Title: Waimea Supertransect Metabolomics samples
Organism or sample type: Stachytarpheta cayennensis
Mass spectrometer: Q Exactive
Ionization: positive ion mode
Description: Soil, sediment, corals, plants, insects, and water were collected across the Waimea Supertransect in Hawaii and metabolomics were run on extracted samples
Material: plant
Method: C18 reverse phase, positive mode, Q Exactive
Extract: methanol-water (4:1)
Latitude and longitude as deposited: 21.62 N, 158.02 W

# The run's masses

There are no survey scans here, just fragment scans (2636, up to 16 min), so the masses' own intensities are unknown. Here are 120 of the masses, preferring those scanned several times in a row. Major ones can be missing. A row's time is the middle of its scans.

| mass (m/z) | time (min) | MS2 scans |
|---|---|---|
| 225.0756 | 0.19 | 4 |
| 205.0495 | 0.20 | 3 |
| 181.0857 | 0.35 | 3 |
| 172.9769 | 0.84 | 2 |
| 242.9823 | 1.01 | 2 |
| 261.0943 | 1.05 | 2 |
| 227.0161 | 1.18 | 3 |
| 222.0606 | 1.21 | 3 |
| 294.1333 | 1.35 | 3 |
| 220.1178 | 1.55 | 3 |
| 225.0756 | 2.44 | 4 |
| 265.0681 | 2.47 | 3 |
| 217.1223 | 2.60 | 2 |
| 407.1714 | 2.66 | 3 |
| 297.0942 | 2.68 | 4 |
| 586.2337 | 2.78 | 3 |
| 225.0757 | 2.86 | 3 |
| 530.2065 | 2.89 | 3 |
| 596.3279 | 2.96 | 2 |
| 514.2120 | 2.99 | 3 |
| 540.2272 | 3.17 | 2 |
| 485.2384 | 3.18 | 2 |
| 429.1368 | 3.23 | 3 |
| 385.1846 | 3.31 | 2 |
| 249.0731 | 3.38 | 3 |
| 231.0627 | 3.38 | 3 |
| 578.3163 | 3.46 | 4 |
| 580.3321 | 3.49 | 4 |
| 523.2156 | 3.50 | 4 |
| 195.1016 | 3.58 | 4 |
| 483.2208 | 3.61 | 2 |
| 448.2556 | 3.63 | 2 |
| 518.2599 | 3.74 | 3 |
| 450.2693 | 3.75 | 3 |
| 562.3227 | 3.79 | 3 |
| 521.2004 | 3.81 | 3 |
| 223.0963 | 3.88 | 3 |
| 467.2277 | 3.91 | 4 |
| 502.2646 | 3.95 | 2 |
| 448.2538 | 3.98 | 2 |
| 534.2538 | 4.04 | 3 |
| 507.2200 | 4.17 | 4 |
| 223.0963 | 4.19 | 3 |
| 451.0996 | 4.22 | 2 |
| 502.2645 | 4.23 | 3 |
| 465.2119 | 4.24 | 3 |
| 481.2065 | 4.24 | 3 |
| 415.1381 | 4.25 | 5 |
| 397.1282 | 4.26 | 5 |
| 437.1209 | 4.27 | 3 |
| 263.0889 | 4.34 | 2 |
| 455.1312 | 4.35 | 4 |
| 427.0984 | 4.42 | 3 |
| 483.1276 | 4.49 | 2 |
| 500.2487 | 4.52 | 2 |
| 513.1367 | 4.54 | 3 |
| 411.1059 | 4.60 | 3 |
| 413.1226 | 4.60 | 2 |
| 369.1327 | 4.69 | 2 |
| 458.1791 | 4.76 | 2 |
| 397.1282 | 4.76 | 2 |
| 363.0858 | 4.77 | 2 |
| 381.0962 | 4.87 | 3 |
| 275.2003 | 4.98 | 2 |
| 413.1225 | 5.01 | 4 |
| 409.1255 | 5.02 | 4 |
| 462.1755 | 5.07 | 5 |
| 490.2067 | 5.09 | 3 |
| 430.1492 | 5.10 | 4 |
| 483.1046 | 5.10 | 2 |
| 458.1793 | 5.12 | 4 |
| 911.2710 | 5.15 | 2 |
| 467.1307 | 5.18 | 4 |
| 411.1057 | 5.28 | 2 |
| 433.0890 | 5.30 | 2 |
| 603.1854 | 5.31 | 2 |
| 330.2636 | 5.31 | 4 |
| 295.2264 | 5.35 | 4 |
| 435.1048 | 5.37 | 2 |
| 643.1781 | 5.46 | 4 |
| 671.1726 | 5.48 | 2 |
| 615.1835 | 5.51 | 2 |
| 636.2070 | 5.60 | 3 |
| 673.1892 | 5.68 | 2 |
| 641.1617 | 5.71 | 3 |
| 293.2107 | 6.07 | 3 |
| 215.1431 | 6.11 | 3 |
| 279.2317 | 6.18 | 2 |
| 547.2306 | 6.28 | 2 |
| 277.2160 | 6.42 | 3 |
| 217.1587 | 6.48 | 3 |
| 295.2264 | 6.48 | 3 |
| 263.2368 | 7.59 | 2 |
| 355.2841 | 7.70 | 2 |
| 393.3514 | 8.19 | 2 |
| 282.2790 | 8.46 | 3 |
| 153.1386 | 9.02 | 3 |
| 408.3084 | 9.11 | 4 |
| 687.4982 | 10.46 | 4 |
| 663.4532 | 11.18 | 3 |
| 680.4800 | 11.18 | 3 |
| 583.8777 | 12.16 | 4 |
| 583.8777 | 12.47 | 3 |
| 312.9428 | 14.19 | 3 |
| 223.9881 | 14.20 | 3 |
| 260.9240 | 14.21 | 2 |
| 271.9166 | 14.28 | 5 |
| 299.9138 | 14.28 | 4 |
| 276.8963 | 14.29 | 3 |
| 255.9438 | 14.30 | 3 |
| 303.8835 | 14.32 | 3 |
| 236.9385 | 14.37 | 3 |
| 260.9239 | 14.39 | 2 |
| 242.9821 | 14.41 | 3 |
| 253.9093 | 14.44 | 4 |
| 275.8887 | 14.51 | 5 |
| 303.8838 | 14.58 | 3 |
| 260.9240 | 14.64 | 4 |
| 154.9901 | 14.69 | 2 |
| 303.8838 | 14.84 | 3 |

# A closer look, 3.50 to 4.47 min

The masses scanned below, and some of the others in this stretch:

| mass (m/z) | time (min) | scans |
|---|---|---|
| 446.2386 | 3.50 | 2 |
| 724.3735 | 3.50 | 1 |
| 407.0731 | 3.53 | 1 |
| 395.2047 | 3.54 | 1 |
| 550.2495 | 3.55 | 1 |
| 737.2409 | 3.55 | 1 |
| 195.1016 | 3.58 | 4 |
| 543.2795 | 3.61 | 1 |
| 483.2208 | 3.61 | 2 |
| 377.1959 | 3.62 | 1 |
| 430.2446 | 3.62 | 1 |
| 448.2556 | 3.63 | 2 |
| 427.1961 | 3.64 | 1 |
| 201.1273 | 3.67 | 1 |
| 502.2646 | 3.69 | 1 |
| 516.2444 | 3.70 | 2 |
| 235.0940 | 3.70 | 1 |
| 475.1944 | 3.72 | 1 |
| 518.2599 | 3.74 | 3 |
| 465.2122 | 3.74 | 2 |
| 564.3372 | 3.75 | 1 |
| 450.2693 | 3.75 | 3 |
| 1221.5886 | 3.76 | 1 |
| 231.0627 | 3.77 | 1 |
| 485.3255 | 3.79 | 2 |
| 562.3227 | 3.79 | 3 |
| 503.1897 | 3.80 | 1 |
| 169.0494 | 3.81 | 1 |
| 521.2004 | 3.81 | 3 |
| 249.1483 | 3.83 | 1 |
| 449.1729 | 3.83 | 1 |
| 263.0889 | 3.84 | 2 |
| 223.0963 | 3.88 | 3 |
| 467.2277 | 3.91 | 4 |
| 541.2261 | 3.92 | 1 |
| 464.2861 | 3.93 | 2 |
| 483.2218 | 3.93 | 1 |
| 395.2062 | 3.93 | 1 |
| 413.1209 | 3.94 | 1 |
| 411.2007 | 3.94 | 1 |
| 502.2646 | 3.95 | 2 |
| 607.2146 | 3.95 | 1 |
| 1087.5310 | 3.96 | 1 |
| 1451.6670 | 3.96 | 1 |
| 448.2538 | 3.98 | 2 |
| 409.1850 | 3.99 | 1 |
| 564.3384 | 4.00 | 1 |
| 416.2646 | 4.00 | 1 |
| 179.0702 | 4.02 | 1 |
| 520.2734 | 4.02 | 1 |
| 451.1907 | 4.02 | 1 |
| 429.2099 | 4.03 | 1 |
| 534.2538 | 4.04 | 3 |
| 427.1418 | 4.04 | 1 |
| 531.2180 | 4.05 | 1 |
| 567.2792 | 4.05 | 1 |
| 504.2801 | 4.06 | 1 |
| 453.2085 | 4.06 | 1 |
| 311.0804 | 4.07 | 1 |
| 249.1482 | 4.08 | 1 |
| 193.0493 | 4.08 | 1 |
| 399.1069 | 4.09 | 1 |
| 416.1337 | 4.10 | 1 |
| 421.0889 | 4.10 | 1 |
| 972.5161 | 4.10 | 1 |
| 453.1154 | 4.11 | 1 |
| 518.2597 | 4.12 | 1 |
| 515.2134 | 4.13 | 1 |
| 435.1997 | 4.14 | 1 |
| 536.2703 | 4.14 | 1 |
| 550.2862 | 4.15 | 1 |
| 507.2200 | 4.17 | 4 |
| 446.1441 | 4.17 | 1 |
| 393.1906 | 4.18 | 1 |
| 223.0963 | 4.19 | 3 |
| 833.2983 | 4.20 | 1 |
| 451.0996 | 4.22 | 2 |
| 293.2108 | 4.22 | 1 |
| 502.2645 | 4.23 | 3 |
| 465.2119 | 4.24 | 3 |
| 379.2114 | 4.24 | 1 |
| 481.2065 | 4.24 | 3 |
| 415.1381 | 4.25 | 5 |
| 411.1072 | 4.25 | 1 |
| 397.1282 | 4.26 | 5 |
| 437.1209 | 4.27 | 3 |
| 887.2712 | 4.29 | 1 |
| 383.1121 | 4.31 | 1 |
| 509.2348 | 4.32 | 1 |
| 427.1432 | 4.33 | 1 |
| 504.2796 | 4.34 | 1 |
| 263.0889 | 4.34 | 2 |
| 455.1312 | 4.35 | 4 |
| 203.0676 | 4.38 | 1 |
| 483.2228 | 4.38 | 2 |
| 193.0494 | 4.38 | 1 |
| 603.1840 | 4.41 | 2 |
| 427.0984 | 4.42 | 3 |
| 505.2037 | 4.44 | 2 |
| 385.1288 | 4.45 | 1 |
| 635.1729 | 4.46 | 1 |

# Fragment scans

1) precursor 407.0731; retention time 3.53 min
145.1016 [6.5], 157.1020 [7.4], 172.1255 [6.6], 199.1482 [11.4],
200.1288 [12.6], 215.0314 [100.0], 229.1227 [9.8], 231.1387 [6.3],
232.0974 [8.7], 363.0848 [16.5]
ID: Tentative composition C20H16NaO8+. (p = 0.80).
Annotated peaks:
- 363.0848 = C19H16NaO6+
- 215.0314 = C10H8NaO4+
- 157.1020 = C12H13+

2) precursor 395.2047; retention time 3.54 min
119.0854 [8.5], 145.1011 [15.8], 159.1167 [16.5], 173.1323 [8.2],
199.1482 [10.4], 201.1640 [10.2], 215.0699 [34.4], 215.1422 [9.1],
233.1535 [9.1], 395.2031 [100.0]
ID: Neutral losses: C6H10O5 to 233.1535, C6H12O6 to 215.1422. By mass alone: 173.1323 C13H17+, 159.1167 C12H15+, 145.1011 C11H13+, 119.0854 C9H11+. No confident formula. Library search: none.

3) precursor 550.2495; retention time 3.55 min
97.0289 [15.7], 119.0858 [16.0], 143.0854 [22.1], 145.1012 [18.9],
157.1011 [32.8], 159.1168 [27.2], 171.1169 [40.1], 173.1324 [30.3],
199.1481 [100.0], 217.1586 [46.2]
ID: Formula candidates: C24H40NO13+ 0.89. Top candidate: [M+NH4]+ of C24H36O13. If C24H40NO13+: fragments: 217.1586 C15H21O+, 199.1481 C15H19+, 173.1324 C13H17+, 171.1169 C13H15+, 159.1168 C12H15+, 157.1011 C12H13+, 145.1012 C11H13+, 143.0854 C11H11+, 119.0858 C9H11+, 97.0289 C5H5O2+. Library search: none.

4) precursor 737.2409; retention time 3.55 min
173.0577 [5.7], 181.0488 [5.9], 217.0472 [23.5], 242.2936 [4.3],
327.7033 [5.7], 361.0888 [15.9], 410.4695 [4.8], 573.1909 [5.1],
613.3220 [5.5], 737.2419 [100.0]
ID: Likely formula C36H42O15 ([M+Na]+, ion C36H42NaO15+). This scan alone may not settle the call. (p = 0.72).
Annotated peaks:
- 737.2419 = precursor
- 361.0888 = C16H18NaO8+
- 217.0472 = C10H10NaO4+
- 173.0577 = C9H10NaO2+

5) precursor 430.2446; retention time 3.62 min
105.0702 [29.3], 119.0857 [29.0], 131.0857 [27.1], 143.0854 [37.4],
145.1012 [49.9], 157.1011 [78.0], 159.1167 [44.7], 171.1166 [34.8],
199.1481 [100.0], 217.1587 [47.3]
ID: Likely formula C21H32O8 ([M+NH4]+, ion C21H36NO8+). (p = 0.99). Likely class: Prenol lipids.
Annotated peaks:
- 217.1587 = C15H21O+
- 199.1481 = C15H19+
- 171.1166 = C13H15+
- 159.1167 = C12H15+
- 157.1011 = C12H13+
- 145.1012 = C11H13+
- 143.0854 = C11H11+
- 131.0857 = C10H11+
- 119.0857 = C9H11+
- 105.0702 = C8H9+

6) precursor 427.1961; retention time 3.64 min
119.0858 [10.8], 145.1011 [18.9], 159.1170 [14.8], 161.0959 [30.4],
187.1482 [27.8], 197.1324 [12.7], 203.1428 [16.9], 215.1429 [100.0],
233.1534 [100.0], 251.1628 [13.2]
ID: Likely formula C21H30O9 ([M+H]+, ion C21H31O9+). (p = 0.82).
Annotated peaks:
- 233.1534 = C15H21O2+
- 215.1429 = C15H19O+
- 203.1428 = C14H19O+
- 197.1324 = C15H17+
- 187.1482 = C14H19+
- 161.0959 = C11H13O+
- 159.1170 = C12H15+
- 145.1011 = C11H13+
- 119.0858 = C9H11+

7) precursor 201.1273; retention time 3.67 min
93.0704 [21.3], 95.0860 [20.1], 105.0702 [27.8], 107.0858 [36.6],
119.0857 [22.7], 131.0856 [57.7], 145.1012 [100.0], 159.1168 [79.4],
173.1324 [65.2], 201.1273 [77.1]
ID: Ion formula C14H17O+; adduct and structure open. This scan alone may not settle the call. (p = 0.97).
Annotated peaks:
- 201.1273 = precursor
- 173.1324 = C13H17+
- 159.1168 = C12H15+
- 145.1012 = C11H13+
- 131.0856 = C10H11+
- 119.0857 = C9H11+
- 107.0858 = C8H11+
- 105.0702 = C8H9+
- 95.0860 = C7H11+
- 93.0704 = C7H9+

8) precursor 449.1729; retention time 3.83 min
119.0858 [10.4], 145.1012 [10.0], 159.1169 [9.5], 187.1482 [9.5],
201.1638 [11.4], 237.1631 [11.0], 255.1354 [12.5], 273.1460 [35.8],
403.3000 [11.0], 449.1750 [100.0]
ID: By mass alone: 159.1169 C12H15+, 145.1012 C11H13+, 119.0858 C9H11+. Formula candidates: C16H30N2NaO11+ 0.09. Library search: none.

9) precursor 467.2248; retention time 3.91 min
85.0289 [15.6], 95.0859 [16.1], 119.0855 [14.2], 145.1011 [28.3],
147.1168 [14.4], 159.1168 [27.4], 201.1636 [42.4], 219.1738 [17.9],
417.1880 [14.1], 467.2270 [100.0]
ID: Ion formula C24H35O9+; adduct and structure open. (p = 0.99). Likely class: Prenol lipids.
Annotated peaks:
- 467.2270 = precursor
- 219.1738 = C15H23O+
- 201.1636 = C15H21+
- 159.1168 = C12H15+
- 147.1168 = C11H15+
- 145.1011 = C11H13+
- 119.0855 = C9H11+
- 95.0859 = C7H11+
- 85.0289 = C4H5O2+

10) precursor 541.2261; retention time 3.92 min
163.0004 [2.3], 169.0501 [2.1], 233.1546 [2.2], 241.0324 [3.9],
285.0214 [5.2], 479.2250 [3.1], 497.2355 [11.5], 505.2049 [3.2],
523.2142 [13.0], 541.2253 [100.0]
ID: Tentative composition C24H38NaO12+. This ion alone may not settle the call. (p = 0.72).
Annotated peaks:
- 541.2253 = precursor
- 523.2142 = C24H36NaO11+
- 497.2355 = C23H38NaO10+
- 479.2250 = C23H36NaO9+
- 285.0214 = C9H10NaO9+
- 241.0324 = C8H10NaO7+
- 233.1546 = C15H21O2+
- 169.0501 = C8H9O4+
- 163.0004 = C6H4NaO4+

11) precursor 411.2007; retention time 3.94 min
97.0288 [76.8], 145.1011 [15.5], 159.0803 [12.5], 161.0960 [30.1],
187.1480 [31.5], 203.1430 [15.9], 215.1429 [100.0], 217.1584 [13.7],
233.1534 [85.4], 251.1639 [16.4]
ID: Likely formula C21H30O8 ([M+H]+, ion C21H31O8+). (p = 0.81).
Annotated peaks:
- 251.1639 = C15H23O3+
- 233.1534 = C15H21O2+
- 217.1584 = C15H21O+
- 215.1429 = C15H19O+
- 203.1430 = C14H19O+
- 187.1480 = C14H19+
- 161.0960 = C11H13O+
- 159.0803 = C11H11O+
- 145.1011 = C11H13+
- 97.0288 = C5H5O2+

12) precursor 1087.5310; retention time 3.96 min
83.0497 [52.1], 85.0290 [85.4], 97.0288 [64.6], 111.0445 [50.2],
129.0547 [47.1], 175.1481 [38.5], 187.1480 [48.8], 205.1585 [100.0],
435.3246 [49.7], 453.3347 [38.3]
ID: Ion formula C53H83O23+; adduct and structure open. (p = 0.98). Likely class: Prenol lipids.
Annotated peaks:
- 205.1585 = C14H21O+
- 187.1480 = C14H19+
- 175.1481 = C13H19+
- 129.0547 = C6H9O3+
- 111.0445 = C6H7O2+
- 97.0288 = C5H5O2+
- 85.0290 = C4H5O2+
- 83.0497 = C5H7O+

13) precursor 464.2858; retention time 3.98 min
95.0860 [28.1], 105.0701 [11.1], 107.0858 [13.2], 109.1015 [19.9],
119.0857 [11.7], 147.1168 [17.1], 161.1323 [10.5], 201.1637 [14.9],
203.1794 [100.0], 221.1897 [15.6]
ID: By mass alone: 161.1323 C12H17+, 147.1168 C11H15+, 119.0857 C9H11+, 109.1015 C8H13+, 107.0858 C8H11+, 105.0701 C8H9+, 95.0860 C7H11+. Formula candidates: C22H42NO9+ 0.48. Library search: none. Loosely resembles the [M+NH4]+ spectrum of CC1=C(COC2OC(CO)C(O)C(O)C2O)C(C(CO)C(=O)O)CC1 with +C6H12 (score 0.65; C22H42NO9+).

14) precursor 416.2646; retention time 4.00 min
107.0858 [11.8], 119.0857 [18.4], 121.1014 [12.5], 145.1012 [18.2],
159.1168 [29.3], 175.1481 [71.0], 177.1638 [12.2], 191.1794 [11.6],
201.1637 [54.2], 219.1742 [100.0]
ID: Likely formula C21H34O7 ([M+NH4]+, ion C21H38NO7+). (p = 0.96).
Annotated peaks:
- 219.1742 = C15H23O+
- 201.1637 = C15H21+
- 191.1794 = C14H23+
- 177.1638 = C13H21+
- 175.1481 = C13H19+
- 159.1168 = C12H15+
- 145.1012 = C11H13+
- 121.1014 = C9H13+
- 119.0857 = C9H11+
- 107.0858 = C8H11+

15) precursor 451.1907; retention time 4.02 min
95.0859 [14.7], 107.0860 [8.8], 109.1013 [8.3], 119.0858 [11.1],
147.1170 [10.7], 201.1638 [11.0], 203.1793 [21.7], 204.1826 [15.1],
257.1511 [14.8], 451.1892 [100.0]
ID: Tentative composition C23H27N6O2S+. (p = 0.54).
Annotated peaks:
- 451.1892 = precursor
- 257.1511 = C13H17N6+
- 203.1793 = C15H23+
- 201.1638 = C15H21+
- 147.1170 = C11H15+
- 119.0858 = C9H11+
- 109.1013 = C8H13+
- 107.0860 = C8H11+
- 95.0859 = C7H11+

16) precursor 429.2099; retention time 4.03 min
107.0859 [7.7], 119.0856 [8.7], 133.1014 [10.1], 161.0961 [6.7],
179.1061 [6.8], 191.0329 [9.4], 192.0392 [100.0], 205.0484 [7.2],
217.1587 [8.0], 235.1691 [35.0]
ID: By mass alone: 133.1014 C10H13+, 119.0856 C9H11+, 107.0859 C8H11+. No confident formula. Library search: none.

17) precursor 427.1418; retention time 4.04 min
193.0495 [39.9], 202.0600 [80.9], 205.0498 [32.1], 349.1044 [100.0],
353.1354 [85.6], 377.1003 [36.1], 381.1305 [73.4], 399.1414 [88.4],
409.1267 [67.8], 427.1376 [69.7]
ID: Likely metal adduct ion. (p = 0.52)

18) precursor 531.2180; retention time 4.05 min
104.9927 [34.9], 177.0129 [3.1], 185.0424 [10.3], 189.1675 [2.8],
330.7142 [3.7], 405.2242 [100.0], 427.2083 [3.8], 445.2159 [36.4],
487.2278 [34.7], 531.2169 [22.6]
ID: Tentative composition C26H36NaO10+. This scan alone may not settle the call.

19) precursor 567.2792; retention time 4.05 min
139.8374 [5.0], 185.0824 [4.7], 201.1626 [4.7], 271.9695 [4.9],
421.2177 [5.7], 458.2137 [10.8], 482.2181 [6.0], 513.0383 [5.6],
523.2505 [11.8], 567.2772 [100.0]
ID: Tentative composition C27H44NaO11+. This ion alone may not settle the call.

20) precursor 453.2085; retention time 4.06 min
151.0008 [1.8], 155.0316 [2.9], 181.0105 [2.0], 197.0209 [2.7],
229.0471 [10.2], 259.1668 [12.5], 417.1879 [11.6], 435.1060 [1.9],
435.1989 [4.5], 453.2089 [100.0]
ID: Tentative composition C21H34NaO9+. (p = 0.80).
Annotated peaks:
- 453.2089 = precursor
- 435.1989 = C21H32NaO8+
- 259.1668 = C15H24NaO2+
- 181.0105 = C6H6NaO5+
- 155.0316 = C5H8NaO4+
- 151.0008 = C5H4NaO4+

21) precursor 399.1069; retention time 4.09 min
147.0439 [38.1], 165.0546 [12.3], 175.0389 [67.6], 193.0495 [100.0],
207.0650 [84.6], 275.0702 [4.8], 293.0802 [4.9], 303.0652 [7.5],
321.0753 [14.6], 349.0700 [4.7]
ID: Tentative composition C21H19O8+. (p = 0.54).
Annotated peaks:
- 321.0753 = C19H13O5+
- 303.0652 = C19H11O4+
- 275.0702 = C18H11O3+
- 207.0650 = C11H11O4+
- 193.0495 = C10H9O4+
- 175.0389 = C10H7O3+
- 165.0546 = C9H9O3+
- 147.0439 = C9H7O2+

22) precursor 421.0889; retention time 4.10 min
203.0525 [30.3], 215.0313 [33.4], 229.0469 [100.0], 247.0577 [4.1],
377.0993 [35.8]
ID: Neutral losses: CO2 to 377.0993. Formula candidates: C21H18NaO8+ 0.72; C19H21N2O5S2+ 0.15. Top candidate: [M+Na]+ of C21H18O8. If C21H18NaO8+: peaks explained: 377.0993 C20H18NaO6+, 247.0577 C11H12NaO5+, 229.0469 C11H10NaO4+, 215.0313 C10H8NaO4+. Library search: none.

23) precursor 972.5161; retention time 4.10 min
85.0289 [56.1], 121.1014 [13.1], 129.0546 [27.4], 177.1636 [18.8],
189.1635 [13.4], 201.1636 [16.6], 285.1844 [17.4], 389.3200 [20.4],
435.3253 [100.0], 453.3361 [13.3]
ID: Likely formula C48H74O19 ([M+NH4]+, ion C48H78NO19+). (p = 0.98).
Possible structures for C48H74O19 [M+NH4]+ (probability):
- CC1OC(OC2C(OC3C(OC4CCC5(C)C(CCC6(C)C5CC=C5C7CC8(C)CC(OC8=O)C7(C)CCC56C)C4(C)CO)OC(C(=O)O)C(O)C3O)OC(CO)C(O)C2O)C(O)C(O)C1O (0.32)
- Dumortierinoside A, CC1OC(OC2C(OC3C(OC4CCC5(C)C(CCC6(C)C5CC=C5C7CC(C)(C)CC(O)C78CC(OC8=O)C56C)C4(C)C)OC(C(=O)O)C(O)C3O)OC(CO)C(O)C2O)C(O)C(O)C1O (0.06)
- CC1OC(OC2C(OC3C(OC4CCC5(C)C(CCC6(C)C5CC=C5C7CC(C)(C(=O)O)CC(=O)C7(C)CCC56C)C4(C)C)OC(C(=O)O)C(O)C3O)OC(CO)C(O)C2O)C(O)C(O)C1O (0.06)
- not listed (0.56)
Annotated peaks:
- 453.3361 = C30H45O3+
- 435.3253 = C30H43O2+
- 389.3200 = C29H41+
- 285.1844 = C19H25O2+
- 201.1636 = C15H21+
- 189.1635 = C14H21+
- 177.1636 = C13H21+
- 129.0546 = C6H9O3+
- 121.1014 = C9H13+
- 85.0289 = C4H5O2+

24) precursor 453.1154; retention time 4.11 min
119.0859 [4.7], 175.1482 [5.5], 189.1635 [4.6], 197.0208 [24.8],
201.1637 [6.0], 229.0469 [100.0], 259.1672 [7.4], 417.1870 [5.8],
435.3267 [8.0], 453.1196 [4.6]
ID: Likely formula C22H22O9 ([M+Na]+, ion C22H22NaO9+). (p = 0.88).
Annotated peaks:
- 453.1196 = precursor
- 229.0469 = C11H10NaO4+
- 197.0208 = C10H6NaO3+
- 119.0859 = C9H11+

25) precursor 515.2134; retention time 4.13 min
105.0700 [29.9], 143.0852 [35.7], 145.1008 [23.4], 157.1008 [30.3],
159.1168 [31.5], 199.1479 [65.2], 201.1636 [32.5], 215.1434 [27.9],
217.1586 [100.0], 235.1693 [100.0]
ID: Tentative composition C24H35O12+. This ion alone may not settle the call. (p = 0.60).
Annotated peaks:
- 235.1693 = C15H23O2+
- 217.1586 = C15H21O+
- 215.1434 = C15H19O+
- 201.1636 = C15H21+
- 199.1479 = C15H19+
- 159.1168 = C12H15+
- 157.1008 = C12H13+
- 145.1008 = C11H13+
- 143.0852 = C11H11+
- 105.0700 = C8H9+

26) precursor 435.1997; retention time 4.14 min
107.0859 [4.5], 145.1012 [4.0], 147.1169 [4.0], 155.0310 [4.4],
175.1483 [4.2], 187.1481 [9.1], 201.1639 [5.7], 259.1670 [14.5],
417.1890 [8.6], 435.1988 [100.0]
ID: Likely formula C21H32O8 ([M+Na]+, ion C21H32NaO8+). This scan alone may not settle the call. (p = 0.81).
Annotated peaks:
- 435.1988 = precursor
- 417.1890 = C21H30NaO7+
- 259.1670 = C15H24NaO2+
- 201.1639 = C15H21+
- 187.1481 = C14H19+
- 175.1483 = C13H19+
- 155.0310 = C5H8NaO4+
- 147.1169 = C11H15+
- 145.1012 = C11H13+
- 107.0859 = C8H11+

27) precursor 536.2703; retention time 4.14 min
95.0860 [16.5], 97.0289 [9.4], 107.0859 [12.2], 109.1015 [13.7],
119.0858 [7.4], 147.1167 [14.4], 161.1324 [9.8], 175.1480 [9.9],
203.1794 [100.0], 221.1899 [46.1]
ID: Ion formula C24H42NO12+; adduct and structure open. (p = 0.92).
Annotated peaks:
- 221.1899 = C15H25O+
- 203.1794 = C15H23+
- 175.1480 = C13H19+
- 161.1324 = C12H17+
- 147.1167 = C11H15+
- 119.0858 = C9H11+
- 109.1015 = C8H13+
- 107.0859 = C8H11+
- 97.0289 = C5H5O2+
- 95.0860 = C7H11+

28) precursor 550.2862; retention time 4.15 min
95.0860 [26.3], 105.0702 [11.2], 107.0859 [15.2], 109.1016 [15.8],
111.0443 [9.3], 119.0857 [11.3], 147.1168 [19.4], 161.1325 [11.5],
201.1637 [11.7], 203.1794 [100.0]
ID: Tentative composition C25H44NO12+. (p = 0.53).
Annotated peaks:
- 203.1794 = C15H23+
- 201.1637 = C15H21+
- 161.1325 = C12H17+
- 147.1168 = C11H15+
- 119.0857 = C9H11+
- 111.0443 = C6H7O2+
- 109.1016 = C8H13+
- 107.0859 = C8H11+
- 105.0702 = C8H9+
- 95.0860 = C7H11+

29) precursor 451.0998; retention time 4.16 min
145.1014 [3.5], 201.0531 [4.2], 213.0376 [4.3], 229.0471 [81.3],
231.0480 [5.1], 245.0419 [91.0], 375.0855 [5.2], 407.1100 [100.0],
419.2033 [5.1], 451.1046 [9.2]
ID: Likely formula C22H20O9 ([M+Na]+, ion C22H20NaO9+). (p = 0.90).
Annotated peaks:
- 451.1046 = precursor
- 407.1100 = C21H20NaO7+
- 375.0855 = C20H16NaO6+
- 245.0419 = C11H10NaO5+
- 231.0480 = C7H12NaO7+
- 229.0471 = C11H10NaO4+
- 213.0376 = C7H10NaO6+
- 201.0531 = C10H10NaO3+

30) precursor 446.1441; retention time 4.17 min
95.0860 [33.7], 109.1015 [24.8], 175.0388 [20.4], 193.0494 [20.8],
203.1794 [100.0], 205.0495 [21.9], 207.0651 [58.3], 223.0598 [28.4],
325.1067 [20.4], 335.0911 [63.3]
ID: Elutes with scan 29, and together they fit one molecule, C22H20O9, as [M+Na]+ there and [M+NH4]+ here. The ion is then C22H24NO9+.
Annotated peaks:
- 335.0911 = C20H15O5+
- 325.1067 = C19H17O5+
- 223.0598 = C11H11O5+
- 207.0651 = C11H11O4+
- 205.0495 = C11H9O4+
- 193.0494 = C10H9O4+
- 175.0388 = C10H7O3+
- 109.1015 = C8H13+
- 95.0860 = C7H11+

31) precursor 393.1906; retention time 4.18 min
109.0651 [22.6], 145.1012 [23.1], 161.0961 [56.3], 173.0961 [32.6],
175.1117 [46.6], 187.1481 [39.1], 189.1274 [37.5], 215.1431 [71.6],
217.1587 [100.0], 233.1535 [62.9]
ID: Likely formula C21H28O7 ([M+H]+, ion C21H29O7+). (p = 0.76).
Annotated peaks:
- 233.1535 = C15H21O2+
- 217.1587 = C15H21O+
- 215.1431 = C15H19O+
- 189.1274 = C13H17O+
- 187.1481 = C14H19+
- 175.1117 = C12H15O+
- 173.0961 = C12H13O+
- 161.0961 = C11H13O+
- 145.1012 = C11H13+
- 109.0651 = C7H9O+

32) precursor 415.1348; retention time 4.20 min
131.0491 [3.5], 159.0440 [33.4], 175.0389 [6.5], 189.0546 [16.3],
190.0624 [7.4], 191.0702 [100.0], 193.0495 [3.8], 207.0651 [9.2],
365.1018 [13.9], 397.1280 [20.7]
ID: Tentative composition C20H24NaO8+. This ion alone may not settle the call. (p = 0.67).
Annotated peaks:
- 207.0651 = C11H11O4+
- 191.0702 = C11H11O3+
- 189.0546 = C11H9O3+
- 175.0389 = C10H7O3+
- 159.0440 = C10H7O2+

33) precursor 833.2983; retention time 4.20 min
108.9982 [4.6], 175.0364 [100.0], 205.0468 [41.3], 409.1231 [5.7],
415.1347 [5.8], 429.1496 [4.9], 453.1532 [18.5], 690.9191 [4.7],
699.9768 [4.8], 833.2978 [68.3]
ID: Likely formula C42H50O16 ([M+Na]+, ion C42H50NaO16+). (p = 0.81).
Possible structures for C42H50O16 [M+Na]+ (probability):
- COc1cc(C(O)C(CO)Oc2c(OC)cc(C3OCC4C(c5cc(OC)c(OC(CO)C(O)c6ccc(O)c(OC)c6)c(OC)c5)OCC34)cc2OC)ccc1O (0.22)
- COc1cc(C(O)C(CO)Oc2ccc(C(O)C(CO)Oc3c(OC)cc(C4OCC5C(c6cc(OC)c(O)c(OC)c6)OCC45)cc3OC)cc2OC)ccc1O (0.06)
- COc1cc(C(O)C(CO)Oc2c(OC)cc(C(O)C(CO)Oc3c(OC)cc(C4Oc5c(OC)cc(C=CCO)cc5C4CO)cc3OC)cc2OC)ccc1O (0.05)
- COc1cc(C(O)C(CO)Oc2c(OC)cc(C3OCC4C(c5cc(OC)c(OC(CO)C(O)c6cccc(O)c6OC)c(OC)c5)OCC34)cc2OC)ccc1O (0.04)
- not listed (0.63)
Annotated peaks:
- 833.2978 = precursor
- 453.1532 = C23H26NaO8+
- 429.1496 = C30H21O3+
- 415.1347 = C29H19O3+
- 409.1231 = C30H17O2+
- 205.0468 = C9H10NaO4+
- 175.0364 = C8H8NaO3+

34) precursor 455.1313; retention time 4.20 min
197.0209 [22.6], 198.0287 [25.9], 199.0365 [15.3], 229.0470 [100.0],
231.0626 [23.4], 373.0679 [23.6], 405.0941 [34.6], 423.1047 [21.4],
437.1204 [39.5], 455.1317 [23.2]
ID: Tentative composition C22H24NaO9+. (p = 0.66).
Annotated peaks:
- 455.1317 = precursor
- 437.1204 = C22H22NaO8+
- 423.1047 = C21H20NaO8+
- 231.0626 = C11H12NaO4+
- 229.0470 = C11H10NaO4+
- 199.0365 = C10H8NaO3+
- 198.0287 = C10H7NaO3+•
- 197.0209 = C10H6NaO3+

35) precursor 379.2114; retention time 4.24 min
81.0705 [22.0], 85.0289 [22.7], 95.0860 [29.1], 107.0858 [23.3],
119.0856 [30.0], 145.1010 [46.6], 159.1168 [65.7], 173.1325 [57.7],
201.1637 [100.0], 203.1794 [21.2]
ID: Ion formula C21H31O6+; adduct and structure open. (p = 0.99). Likely class: Prenol lipids.
Annotated peaks:
- 203.1794 = C15H23+
- 201.1637 = C15H21+
- 173.1325 = C13H17+
- 159.1168 = C12H15+
- 145.1010 = C11H13+
- 119.0856 = C9H11+
- 107.0858 = C8H11+
- 95.0860 = C7H11+
- 85.0289 = C4H5O2+
- 81.0705 = C6H9+

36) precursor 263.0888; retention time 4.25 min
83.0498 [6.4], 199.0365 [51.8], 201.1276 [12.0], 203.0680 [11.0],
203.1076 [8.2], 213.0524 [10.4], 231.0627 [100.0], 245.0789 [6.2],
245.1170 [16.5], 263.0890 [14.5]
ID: Neutral losses: CH4O to 231.0627, C2H4O2 to 203.0680. By mass alone: 83.0498 C5H7O+. Formula candidates: C12H16NaO5+ 0.18. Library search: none.

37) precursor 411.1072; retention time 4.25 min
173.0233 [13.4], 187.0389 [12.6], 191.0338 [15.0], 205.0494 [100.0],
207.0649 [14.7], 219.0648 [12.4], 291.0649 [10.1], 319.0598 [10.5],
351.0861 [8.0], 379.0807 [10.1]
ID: Tentative composition C22H19O8+. (p = 0.52).
Annotated peaks:
- 379.0807 = C21H15O7+
- 351.0861 = C20H15O6+
- 319.0598 = C19H11O5+
- 291.0649 = C18H11O4+
- 219.0648 = C12H11O4+
- 207.0649 = C11H11O4+
- 205.0494 = C11H9O4+
- 191.0338 = C10H7O4+
- 187.0389 = C11H7O3+

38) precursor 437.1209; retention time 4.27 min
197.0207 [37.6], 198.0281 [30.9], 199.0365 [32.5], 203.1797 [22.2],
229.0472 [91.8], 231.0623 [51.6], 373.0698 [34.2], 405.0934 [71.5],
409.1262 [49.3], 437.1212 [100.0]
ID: Likely formula C22H22O8 ([M+Na]+, ion C22H22NaO8+). (p = 0.86).
Annotated peaks:
- 437.1212 = precursor
- 409.1262 = C21H22NaO7+
- 231.0623 = C11H12NaO4+
- 229.0472 = C11H10NaO4+
- 199.0365 = C10H8NaO3+
- 198.0281 = C10H7NaO3+•
- 197.0207 = C10H6NaO3+

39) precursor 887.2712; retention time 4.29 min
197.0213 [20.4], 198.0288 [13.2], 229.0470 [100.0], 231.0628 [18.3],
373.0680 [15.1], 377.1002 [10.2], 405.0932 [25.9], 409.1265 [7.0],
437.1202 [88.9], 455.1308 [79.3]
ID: Tentative composition C44H48NaO18+. (p = 0.70).
Annotated peaks:
- 455.1308 = C22H24NaO9+
- 437.1202 = C22H22NaO8+
- 409.1265 = C21H22NaO7+
- 377.1002 = C20H18NaO6+
- 373.0680 = C20H14NaO6+
- 231.0628 = C11H12NaO4+
- 229.0470 = C11H10NaO4+
- 198.0288 = C10H7NaO3+•
- 197.0213 = C10H6NaO3+

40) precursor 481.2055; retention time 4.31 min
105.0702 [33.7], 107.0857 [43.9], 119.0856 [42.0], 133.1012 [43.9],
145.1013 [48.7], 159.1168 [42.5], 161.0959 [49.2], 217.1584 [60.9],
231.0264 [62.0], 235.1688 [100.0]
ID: Tentative composition C24H33O10+. (p = 0.69).
Annotated peaks:
- 235.1688 = C15H23O2+
- 217.1584 = C15H21O+
- 161.0959 = C11H13O+
- 159.1168 = C12H15+
- 145.1013 = C11H13+
- 133.1012 = C10H13+
- 119.0856 = C9H11+
- 107.0857 = C8H11+
- 105.0702 = C8H9+

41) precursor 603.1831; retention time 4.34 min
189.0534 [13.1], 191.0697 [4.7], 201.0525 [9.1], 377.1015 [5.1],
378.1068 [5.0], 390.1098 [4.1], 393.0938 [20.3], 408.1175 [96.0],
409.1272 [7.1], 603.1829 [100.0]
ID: Likely formula C31H32O11 ([M+Na]+, ion C31H32NaO11+). (p = 0.99). Likely class: 2-arylbenzofuran flavonoids.
Possible structures for C31H32O11 [M+Na]+ (probability):
- COc1cc(C(=O)C(CO)Oc2c(OC)cc(C3Oc4c(OC)cc(C=CC=O)cc4C3CO)cc2OC)ccc1O (in silico) (0.16)
- not listed (0.84)
Annotated peaks:
- 603.1829 = precursor
- 409.1272 = C21H22NaO7+
- 408.1175 = C21H21NaO7+•
- 377.1015 = C22H17O6+
- 201.0525 = C10H10NaO3+
- 191.0697 = C11H11O3+
- 189.0534 = C9H10NaO3+

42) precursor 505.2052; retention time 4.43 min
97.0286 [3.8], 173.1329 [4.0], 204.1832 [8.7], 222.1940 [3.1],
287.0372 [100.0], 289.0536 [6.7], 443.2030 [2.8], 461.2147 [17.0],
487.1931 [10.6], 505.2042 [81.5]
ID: Likely formula C24H34O10 ([M+Na]+, ion C24H34NaO10+). This scan alone may not settle the call. (p = 0.75).
Annotated peaks:
- 505.2042 = precursor
- 487.1931 = C24H32NaO9+
- 461.2147 = C23H34NaO8+
- 289.0536 = C9H14NaO9+
- 287.0372 = C9H12NaO9+

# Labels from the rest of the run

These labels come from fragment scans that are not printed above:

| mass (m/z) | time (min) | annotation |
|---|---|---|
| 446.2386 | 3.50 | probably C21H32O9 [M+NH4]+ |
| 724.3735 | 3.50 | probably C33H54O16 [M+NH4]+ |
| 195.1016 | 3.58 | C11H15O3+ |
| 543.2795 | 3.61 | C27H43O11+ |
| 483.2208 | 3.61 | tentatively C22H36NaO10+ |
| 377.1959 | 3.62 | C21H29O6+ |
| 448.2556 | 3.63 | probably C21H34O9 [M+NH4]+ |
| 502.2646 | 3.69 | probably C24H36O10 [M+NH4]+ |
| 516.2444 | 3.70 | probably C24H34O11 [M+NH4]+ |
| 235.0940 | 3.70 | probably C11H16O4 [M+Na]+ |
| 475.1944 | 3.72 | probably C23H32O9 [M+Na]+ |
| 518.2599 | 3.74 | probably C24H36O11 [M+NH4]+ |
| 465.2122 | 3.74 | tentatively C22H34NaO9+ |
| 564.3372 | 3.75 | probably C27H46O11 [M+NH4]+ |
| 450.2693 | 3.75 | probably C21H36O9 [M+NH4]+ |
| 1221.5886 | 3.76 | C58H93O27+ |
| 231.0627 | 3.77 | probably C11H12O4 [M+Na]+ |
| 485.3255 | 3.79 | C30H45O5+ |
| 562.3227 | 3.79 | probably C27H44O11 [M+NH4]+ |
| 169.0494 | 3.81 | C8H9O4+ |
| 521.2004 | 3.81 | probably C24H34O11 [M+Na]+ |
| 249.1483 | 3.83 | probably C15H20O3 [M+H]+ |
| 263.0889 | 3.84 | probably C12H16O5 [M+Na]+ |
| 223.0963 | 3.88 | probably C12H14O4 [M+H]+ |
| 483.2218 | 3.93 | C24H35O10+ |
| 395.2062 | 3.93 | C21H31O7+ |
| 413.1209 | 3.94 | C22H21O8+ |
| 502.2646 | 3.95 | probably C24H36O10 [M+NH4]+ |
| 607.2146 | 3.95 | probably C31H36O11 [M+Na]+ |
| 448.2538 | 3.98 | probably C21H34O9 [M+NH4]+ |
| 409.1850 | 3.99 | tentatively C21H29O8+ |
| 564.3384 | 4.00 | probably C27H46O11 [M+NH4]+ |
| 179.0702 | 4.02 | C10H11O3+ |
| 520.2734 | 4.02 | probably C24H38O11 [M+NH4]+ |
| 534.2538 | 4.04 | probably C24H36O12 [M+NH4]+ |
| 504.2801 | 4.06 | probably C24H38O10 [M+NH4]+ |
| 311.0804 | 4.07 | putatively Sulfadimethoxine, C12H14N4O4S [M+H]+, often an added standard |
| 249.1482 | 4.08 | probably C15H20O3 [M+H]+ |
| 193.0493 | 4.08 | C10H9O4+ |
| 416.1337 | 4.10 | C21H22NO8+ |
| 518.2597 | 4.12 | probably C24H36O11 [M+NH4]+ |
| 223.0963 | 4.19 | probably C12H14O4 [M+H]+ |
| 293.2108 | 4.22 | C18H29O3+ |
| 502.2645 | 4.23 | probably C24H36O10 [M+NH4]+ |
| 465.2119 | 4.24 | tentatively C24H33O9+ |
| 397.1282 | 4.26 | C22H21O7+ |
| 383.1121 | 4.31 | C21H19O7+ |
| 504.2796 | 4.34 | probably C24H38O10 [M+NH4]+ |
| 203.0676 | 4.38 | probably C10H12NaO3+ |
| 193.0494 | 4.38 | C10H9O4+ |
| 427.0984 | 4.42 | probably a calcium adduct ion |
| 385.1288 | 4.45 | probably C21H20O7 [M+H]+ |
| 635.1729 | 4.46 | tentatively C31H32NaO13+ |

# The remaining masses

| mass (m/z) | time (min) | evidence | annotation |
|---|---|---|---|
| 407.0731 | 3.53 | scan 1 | tentatively C20H16NaO8+ |
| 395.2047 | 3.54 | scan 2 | unknown |
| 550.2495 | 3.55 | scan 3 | unknown |
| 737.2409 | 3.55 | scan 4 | probably C36H42O15 [M+Na]+ |
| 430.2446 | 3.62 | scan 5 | probably C21H32O8 [M+NH4]+ |
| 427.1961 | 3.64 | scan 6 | probably C21H30O9 [M+H]+ |
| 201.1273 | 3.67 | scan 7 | probably C14H17O+ |
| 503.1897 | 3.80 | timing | probably [2M+Na]+ of the molecule that gives 263.0889 (C12H16O5) |
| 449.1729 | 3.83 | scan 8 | unknown |
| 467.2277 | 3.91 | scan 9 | C24H35O9+ |
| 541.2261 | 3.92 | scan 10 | tentatively C24H38NaO12+ |
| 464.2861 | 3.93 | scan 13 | unknown |
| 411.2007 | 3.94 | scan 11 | probably C21H30O8 [M+H]+ |
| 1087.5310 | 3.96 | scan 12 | C53H83O23+ |
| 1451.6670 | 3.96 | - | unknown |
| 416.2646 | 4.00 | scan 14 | probably C21H34O7 [M+NH4]+ |
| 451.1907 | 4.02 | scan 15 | tentatively C23H27N6O2S+ |
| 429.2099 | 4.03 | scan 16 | unknown |
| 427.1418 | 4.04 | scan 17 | probably a metal adduct ion |
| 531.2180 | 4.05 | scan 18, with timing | tentatively C26H36NaO10+, though it may just be [M+2Na-H]+ of the molecule that gives 504.2801 (C24H38O10) |
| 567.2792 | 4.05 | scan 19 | tentatively C27H44NaO11+ |
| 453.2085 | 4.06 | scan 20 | tentatively C21H34NaO9+ |
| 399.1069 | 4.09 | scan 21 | tentatively C21H19O8+ |
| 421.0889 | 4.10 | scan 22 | unknown |
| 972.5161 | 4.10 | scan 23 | probably C48H74O19 [M+NH4]+ |
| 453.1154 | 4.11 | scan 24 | probably C22H22O9 [M+Na]+ |
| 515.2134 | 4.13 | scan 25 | tentatively C24H35O12+ |
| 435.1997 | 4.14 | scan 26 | probably C21H32O8 [M+Na]+ |
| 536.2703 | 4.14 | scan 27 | C24H42NO12+ |
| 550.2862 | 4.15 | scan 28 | tentatively C25H44NO12+ |
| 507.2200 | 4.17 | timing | probably [M+Na]+ of the molecule that gives 502.2645 (C24H36O10) |
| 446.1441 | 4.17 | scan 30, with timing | probably [M+NH4]+ of the molecule that gives 451.0996 (C22H20O9) |
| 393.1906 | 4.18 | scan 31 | probably C21H28O7 [M+H]+ |
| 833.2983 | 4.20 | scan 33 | probably C42H50O16 [M+Na]+ |
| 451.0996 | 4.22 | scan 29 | probably C22H20O9 [M+Na]+ |
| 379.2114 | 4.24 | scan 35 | C21H31O6+ |
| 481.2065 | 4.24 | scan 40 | tentatively C24H33O10+ |
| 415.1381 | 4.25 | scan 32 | tentatively C20H24NaO8+ |
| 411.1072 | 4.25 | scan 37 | tentatively C22H19O8+ |
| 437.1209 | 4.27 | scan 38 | probably C22H22O8 [M+Na]+ |
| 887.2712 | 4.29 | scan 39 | tentatively C44H48NaO18+ |
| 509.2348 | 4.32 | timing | probably [M+Na]+ of the molecule that gives 504.2796 (C24H38O10) |
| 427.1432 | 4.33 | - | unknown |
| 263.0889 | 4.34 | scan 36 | unknown |
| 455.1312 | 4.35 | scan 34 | tentatively C22H24NaO9+ |
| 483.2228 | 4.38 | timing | probably [M+H]+ of the molecule that gives 505.2037 (C24H34O10) |
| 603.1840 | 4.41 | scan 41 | probably C31H32O11 [M+Na]+ |
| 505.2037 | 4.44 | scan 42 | probably C24H34O10 [M+Na]+ |

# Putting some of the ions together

- At 3.84 min, 2 masses probably come from one molecule, C12H16O5: 263.0889 [M+Na]+ and 503.1897 [2M+Na]+.
- At 4.22 min, 2 masses probably come from one molecule, C22H20O9: 451.0996 [M+Na]+ and 446.1441 [M+NH4]+.
- At 4.23 min, 2 masses probably come from one molecule, C24H36O10: 502.2645 [M+NH4]+ and 507.2200 [M+Na]+.
- At 4.34 min, 2 masses probably come from one molecule, C24H38O10: 504.2796 [M+NH4]+ and 509.2348 [M+Na]+.
- At 4.44 min, 2 masses probably come from one molecule, C24H34O10: 505.2037 [M+Na]+ and 483.2228 [M+H]+.